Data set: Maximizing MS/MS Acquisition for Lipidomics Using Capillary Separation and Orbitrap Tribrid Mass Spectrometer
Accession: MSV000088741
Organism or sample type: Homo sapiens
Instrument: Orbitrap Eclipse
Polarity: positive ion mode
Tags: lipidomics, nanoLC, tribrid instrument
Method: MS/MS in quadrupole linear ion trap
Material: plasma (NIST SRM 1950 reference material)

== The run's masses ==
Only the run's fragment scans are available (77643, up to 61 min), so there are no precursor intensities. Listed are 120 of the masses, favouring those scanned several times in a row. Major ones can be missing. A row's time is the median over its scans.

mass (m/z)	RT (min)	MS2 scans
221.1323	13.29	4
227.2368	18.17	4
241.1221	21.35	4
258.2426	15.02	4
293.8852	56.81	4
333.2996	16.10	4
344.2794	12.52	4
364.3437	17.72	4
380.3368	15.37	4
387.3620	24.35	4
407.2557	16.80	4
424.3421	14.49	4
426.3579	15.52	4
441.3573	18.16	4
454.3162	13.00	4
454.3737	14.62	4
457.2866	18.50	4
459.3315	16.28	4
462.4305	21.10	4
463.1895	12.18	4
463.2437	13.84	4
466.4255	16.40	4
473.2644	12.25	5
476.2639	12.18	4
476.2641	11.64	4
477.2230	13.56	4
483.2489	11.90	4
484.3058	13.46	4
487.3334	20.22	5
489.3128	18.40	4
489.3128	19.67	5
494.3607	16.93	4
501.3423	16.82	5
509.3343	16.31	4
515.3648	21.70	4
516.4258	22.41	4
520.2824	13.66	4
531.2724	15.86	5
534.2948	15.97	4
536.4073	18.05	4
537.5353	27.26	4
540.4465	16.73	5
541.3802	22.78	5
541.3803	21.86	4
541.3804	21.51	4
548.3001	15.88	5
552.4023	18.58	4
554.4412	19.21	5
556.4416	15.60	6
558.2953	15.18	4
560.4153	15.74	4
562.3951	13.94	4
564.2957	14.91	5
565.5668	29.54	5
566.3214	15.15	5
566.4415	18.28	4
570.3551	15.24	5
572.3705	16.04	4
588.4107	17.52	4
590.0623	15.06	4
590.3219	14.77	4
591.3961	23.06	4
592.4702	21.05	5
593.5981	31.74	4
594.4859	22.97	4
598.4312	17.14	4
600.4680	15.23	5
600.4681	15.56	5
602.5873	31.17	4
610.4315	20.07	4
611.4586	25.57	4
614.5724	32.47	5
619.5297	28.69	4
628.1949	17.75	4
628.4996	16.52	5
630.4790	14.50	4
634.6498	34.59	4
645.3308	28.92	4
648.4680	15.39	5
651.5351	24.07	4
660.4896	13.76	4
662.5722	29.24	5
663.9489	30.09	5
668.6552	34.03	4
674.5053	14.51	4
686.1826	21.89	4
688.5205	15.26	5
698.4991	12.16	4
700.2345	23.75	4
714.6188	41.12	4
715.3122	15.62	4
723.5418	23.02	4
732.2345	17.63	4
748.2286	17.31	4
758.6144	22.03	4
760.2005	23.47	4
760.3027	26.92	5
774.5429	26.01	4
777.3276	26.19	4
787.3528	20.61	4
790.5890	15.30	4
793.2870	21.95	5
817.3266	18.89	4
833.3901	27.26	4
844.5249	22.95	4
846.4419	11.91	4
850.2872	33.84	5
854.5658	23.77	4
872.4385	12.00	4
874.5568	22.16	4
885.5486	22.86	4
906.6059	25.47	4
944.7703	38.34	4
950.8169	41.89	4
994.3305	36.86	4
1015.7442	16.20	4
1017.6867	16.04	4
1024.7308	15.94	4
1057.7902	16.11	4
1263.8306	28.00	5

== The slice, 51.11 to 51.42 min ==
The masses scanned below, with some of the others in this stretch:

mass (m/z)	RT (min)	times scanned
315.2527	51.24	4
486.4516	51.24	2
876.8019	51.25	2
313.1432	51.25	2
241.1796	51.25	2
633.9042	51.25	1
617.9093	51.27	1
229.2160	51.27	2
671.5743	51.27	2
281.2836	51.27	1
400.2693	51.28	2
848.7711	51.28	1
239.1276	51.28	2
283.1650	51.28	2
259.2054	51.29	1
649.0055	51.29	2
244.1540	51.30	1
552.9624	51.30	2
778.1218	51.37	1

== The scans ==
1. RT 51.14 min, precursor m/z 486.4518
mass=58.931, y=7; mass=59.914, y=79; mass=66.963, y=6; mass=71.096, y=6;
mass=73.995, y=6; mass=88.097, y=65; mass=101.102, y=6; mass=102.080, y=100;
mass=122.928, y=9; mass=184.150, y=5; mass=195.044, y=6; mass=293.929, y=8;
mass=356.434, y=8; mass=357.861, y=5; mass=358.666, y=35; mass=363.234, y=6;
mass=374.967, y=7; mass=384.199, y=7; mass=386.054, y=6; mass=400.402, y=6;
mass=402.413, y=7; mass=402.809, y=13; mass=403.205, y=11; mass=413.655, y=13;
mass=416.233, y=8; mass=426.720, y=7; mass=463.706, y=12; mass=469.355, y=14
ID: Ion formula probably C29H60NO4+. Some main peaks are unassigned, so the spectrum may be mixed.

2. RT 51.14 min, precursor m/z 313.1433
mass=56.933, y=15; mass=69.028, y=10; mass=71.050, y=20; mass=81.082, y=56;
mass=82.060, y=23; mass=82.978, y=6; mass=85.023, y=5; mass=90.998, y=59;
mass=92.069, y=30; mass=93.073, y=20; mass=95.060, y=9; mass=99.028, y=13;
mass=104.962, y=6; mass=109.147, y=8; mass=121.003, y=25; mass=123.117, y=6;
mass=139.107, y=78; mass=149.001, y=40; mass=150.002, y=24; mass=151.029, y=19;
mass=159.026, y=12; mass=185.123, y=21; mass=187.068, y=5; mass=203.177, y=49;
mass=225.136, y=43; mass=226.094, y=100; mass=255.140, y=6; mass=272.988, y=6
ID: Not annotated.

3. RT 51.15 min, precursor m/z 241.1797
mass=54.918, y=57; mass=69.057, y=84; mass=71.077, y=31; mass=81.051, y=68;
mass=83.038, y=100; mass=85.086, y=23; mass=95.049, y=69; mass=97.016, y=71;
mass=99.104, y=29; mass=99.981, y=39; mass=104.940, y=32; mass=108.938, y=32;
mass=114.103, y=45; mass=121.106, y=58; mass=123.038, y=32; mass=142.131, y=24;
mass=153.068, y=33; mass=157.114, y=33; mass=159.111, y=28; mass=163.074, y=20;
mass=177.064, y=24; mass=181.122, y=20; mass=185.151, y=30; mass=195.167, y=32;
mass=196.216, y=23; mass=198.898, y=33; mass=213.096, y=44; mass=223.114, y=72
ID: Unassigned.

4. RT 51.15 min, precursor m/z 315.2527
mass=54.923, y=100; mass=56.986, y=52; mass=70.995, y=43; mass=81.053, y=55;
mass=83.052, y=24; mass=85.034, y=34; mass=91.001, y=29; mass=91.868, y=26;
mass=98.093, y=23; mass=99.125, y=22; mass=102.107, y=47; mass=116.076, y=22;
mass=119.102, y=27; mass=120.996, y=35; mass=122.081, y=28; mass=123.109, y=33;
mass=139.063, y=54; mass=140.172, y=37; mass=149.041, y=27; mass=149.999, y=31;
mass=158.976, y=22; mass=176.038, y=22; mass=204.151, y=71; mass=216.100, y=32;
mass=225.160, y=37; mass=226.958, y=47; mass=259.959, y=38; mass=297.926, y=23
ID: Unknown.

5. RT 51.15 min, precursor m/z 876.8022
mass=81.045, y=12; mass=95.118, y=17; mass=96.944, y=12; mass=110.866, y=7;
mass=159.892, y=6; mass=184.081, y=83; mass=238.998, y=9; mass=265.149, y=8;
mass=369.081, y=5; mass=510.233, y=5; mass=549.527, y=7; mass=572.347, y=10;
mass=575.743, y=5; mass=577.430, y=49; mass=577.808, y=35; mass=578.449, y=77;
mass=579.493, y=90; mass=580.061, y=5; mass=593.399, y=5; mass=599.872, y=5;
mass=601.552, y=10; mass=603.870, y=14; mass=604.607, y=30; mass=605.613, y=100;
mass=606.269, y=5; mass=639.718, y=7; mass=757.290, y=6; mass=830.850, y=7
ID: Ion formula probably C55H106NO6+.

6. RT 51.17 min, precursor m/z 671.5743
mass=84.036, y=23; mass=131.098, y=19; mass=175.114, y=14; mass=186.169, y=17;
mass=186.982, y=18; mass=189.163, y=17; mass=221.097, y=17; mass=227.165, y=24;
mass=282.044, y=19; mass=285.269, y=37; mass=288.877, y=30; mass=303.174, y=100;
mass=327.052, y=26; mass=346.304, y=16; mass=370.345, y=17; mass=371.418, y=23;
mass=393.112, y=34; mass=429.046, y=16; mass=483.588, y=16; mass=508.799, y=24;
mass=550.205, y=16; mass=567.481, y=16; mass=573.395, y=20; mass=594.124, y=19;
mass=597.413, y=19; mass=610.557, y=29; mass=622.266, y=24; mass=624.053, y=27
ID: Ion formula probably C45H76NaO2+. This ion alone may not settle the call.

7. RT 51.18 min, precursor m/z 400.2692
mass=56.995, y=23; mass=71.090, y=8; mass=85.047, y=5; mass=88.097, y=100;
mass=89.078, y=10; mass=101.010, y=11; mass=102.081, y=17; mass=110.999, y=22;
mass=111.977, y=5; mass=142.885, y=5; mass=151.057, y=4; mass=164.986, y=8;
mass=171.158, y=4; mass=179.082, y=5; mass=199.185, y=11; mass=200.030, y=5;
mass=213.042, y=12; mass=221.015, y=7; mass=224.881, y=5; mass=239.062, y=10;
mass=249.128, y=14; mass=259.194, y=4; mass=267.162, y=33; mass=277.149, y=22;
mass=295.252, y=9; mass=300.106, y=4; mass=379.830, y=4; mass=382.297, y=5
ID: Ion formula probably C21H38NO6+. Some main peaks are unassigned, so the spectrum may be mixed.

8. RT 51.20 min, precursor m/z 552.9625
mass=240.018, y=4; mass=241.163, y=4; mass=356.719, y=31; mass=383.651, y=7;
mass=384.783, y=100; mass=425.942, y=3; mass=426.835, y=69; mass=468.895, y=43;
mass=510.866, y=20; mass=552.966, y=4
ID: Reads as inorganic or metal-containing ion.

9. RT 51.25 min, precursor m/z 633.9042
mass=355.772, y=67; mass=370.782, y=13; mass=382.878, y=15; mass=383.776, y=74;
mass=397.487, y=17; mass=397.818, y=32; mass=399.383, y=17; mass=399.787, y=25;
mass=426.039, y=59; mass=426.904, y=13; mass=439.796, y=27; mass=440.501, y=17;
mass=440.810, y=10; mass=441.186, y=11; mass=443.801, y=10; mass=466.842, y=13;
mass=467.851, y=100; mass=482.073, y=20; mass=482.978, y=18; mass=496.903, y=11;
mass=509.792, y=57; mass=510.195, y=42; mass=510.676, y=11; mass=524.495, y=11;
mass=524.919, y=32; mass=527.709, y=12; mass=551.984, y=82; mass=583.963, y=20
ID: Reads as inorganic or metal-containing ion.

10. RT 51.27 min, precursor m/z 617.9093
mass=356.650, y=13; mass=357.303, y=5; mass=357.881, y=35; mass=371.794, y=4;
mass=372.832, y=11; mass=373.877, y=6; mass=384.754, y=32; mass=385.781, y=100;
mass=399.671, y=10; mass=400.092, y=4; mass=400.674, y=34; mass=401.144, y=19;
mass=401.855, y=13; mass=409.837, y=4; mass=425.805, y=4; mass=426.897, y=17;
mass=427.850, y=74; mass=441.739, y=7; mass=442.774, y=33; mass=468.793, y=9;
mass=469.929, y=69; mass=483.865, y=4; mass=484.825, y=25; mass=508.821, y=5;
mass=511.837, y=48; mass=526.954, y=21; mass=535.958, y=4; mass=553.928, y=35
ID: Reads as inorganic or metal-containing ion.

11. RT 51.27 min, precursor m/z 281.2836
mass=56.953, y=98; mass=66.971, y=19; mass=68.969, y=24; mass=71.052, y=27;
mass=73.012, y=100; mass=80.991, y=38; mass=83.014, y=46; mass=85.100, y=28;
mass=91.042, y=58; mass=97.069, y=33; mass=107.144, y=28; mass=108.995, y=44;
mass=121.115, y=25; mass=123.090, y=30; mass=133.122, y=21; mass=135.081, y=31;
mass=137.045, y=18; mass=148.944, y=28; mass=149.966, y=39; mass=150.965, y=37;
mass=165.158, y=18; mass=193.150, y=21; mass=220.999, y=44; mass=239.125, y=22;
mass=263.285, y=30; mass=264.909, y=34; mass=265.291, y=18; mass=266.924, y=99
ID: Not annotated.

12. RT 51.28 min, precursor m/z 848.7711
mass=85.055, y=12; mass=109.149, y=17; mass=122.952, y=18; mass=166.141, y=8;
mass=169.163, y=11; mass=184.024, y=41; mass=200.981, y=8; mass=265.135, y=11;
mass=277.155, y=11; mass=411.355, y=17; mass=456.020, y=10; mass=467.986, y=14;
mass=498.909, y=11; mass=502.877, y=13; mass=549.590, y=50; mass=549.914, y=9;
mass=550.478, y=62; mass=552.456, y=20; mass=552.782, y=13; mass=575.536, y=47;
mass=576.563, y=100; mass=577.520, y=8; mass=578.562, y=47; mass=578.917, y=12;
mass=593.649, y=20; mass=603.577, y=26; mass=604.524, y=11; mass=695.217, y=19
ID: Ion formula probably C53H102NO6+.

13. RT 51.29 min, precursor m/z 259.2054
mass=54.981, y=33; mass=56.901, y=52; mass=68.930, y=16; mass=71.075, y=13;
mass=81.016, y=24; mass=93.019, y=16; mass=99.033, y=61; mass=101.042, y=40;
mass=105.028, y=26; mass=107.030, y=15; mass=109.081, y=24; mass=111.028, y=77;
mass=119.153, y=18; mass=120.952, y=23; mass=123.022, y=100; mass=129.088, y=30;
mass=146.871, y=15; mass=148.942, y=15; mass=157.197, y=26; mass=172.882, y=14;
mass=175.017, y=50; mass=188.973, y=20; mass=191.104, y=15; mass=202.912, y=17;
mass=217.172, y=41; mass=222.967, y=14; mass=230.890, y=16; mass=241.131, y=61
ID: Ion formula probably C18H27O+. Some main peaks are unassigned, so the spectrum may be mixed.

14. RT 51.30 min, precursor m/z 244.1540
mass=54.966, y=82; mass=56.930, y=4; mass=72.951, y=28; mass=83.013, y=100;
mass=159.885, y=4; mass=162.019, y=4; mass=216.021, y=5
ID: Ion formula probably C12H22NO4+.

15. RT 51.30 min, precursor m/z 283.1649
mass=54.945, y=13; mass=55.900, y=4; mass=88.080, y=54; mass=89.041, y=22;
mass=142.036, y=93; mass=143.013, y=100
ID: Ion formula probably C14H23N2O4+. This scan alone may not settle the call.
Fragment ions: 142.036 = C5H6N2O3+•

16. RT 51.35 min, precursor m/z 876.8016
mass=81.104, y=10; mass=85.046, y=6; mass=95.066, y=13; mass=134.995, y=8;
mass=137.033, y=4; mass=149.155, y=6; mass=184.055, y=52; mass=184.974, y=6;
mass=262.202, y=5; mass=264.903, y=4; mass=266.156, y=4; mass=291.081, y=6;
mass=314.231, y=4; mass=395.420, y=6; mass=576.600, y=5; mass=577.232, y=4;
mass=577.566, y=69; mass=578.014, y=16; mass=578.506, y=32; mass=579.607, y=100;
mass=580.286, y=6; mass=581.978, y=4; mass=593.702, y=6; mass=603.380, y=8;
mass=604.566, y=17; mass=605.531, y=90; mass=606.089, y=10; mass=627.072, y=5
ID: Ion formula probably C55H106NO6+.

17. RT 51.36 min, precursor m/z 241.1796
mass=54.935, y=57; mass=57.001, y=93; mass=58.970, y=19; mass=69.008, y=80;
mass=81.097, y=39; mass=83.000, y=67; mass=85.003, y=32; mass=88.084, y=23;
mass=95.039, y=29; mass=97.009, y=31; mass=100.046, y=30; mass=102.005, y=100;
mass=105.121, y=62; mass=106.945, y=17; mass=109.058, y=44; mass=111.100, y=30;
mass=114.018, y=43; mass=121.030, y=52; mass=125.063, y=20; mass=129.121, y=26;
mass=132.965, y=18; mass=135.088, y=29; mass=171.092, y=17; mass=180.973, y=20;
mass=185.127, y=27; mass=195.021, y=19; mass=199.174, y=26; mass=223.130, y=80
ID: Unassigned.

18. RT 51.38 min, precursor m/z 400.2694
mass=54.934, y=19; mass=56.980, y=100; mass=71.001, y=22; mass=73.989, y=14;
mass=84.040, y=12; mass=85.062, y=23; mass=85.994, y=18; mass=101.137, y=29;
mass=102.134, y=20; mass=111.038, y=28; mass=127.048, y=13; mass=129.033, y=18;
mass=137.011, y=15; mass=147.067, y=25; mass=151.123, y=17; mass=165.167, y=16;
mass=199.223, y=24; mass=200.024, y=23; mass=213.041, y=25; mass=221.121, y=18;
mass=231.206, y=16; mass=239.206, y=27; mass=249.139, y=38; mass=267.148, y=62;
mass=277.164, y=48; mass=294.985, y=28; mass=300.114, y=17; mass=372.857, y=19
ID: Ion formula probably C21H38NO6+. This scan alone may not settle the call. Some main peaks are unassigned, so the spectrum may be mixed.

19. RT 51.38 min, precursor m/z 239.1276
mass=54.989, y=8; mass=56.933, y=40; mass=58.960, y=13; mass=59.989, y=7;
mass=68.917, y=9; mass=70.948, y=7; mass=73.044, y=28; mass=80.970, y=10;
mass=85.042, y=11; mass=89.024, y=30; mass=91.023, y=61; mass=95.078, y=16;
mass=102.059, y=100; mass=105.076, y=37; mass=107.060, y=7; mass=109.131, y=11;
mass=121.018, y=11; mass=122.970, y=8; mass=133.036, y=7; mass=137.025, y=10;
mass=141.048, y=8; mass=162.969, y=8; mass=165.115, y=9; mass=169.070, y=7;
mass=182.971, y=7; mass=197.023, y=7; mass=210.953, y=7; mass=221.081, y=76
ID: Ion formula probably C13H19O4+. This scan alone may not settle the call. Some main peaks are unassigned, so the spectrum may be mixed.

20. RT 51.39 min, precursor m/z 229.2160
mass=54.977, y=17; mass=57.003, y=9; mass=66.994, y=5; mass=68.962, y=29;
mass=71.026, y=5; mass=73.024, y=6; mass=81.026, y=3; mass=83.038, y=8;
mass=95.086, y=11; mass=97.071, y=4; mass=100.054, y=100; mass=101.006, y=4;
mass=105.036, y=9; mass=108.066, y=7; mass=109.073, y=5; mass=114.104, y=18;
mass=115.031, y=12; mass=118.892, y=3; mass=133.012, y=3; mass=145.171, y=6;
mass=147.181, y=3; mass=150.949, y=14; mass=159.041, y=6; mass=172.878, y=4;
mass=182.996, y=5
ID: Ion formula probably C14H29O2+. Some main peaks are unassigned, so the spectrum may be mixed.

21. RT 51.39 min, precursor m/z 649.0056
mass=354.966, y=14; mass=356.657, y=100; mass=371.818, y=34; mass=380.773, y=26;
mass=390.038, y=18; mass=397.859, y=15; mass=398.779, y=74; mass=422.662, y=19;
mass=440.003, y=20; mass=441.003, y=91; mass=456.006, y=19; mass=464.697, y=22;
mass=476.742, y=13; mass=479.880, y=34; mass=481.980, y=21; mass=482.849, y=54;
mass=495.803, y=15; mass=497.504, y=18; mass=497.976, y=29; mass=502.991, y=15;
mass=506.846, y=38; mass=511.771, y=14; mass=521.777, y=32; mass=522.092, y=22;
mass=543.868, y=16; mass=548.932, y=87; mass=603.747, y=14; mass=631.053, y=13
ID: Reads as inorganic or metal-containing ion.

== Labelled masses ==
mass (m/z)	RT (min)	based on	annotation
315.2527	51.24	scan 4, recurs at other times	unknown (perhaps background, or a peak's tail)
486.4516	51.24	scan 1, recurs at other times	tentatively C29H60NO4+ (the spectrum may be mixed) (perhaps background, or a peak's tail)
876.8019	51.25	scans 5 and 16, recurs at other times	tentatively C55H106NO6+ (perhaps background, or a peak's tail)
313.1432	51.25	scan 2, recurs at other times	unknown (perhaps background, or a peak's tail)
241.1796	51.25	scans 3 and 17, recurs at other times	unknown (perhaps background, or a peak's tail)
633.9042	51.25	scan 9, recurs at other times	probably an inorganic or metal-containing ion (perhaps background, or a peak's tail)
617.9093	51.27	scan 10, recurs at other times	probably an inorganic or metal-containing ion (perhaps background, or a peak's tail)
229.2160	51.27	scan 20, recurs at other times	tentatively C14H29O2+ (the spectrum may be mixed) (perhaps background, or a peak's tail)
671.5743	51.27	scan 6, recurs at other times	tentatively C45H76NaO2+ (perhaps background, or a peak's tail)
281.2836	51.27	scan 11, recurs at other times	unknown (perhaps background, or a peak's tail)
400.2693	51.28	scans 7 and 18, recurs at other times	tentatively C21H38NO6+ (the spectrum may be mixed) (perhaps background, or a peak's tail)
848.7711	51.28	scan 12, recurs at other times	tentatively C53H102NO6+ (perhaps background, or a peak's tail)
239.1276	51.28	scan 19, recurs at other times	tentatively C13H19O4+ (the spectrum may be mixed) (perhaps background, or a peak's tail)
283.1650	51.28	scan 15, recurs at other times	tentatively C14H23N2O4+ (perhaps background, or a peak's tail)
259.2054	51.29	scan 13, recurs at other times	tentatively C18H27O+ (the spectrum may be mixed) (perhaps background, or a peak's tail)
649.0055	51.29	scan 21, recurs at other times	probably an inorganic or metal-containing ion (perhaps background, or a peak's tail)
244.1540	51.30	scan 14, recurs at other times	tentatively C12H22NO4+ (perhaps background, or a peak's tail)
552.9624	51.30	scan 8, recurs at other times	probably an inorganic or metal-containing ion (perhaps background, or a peak's tail)
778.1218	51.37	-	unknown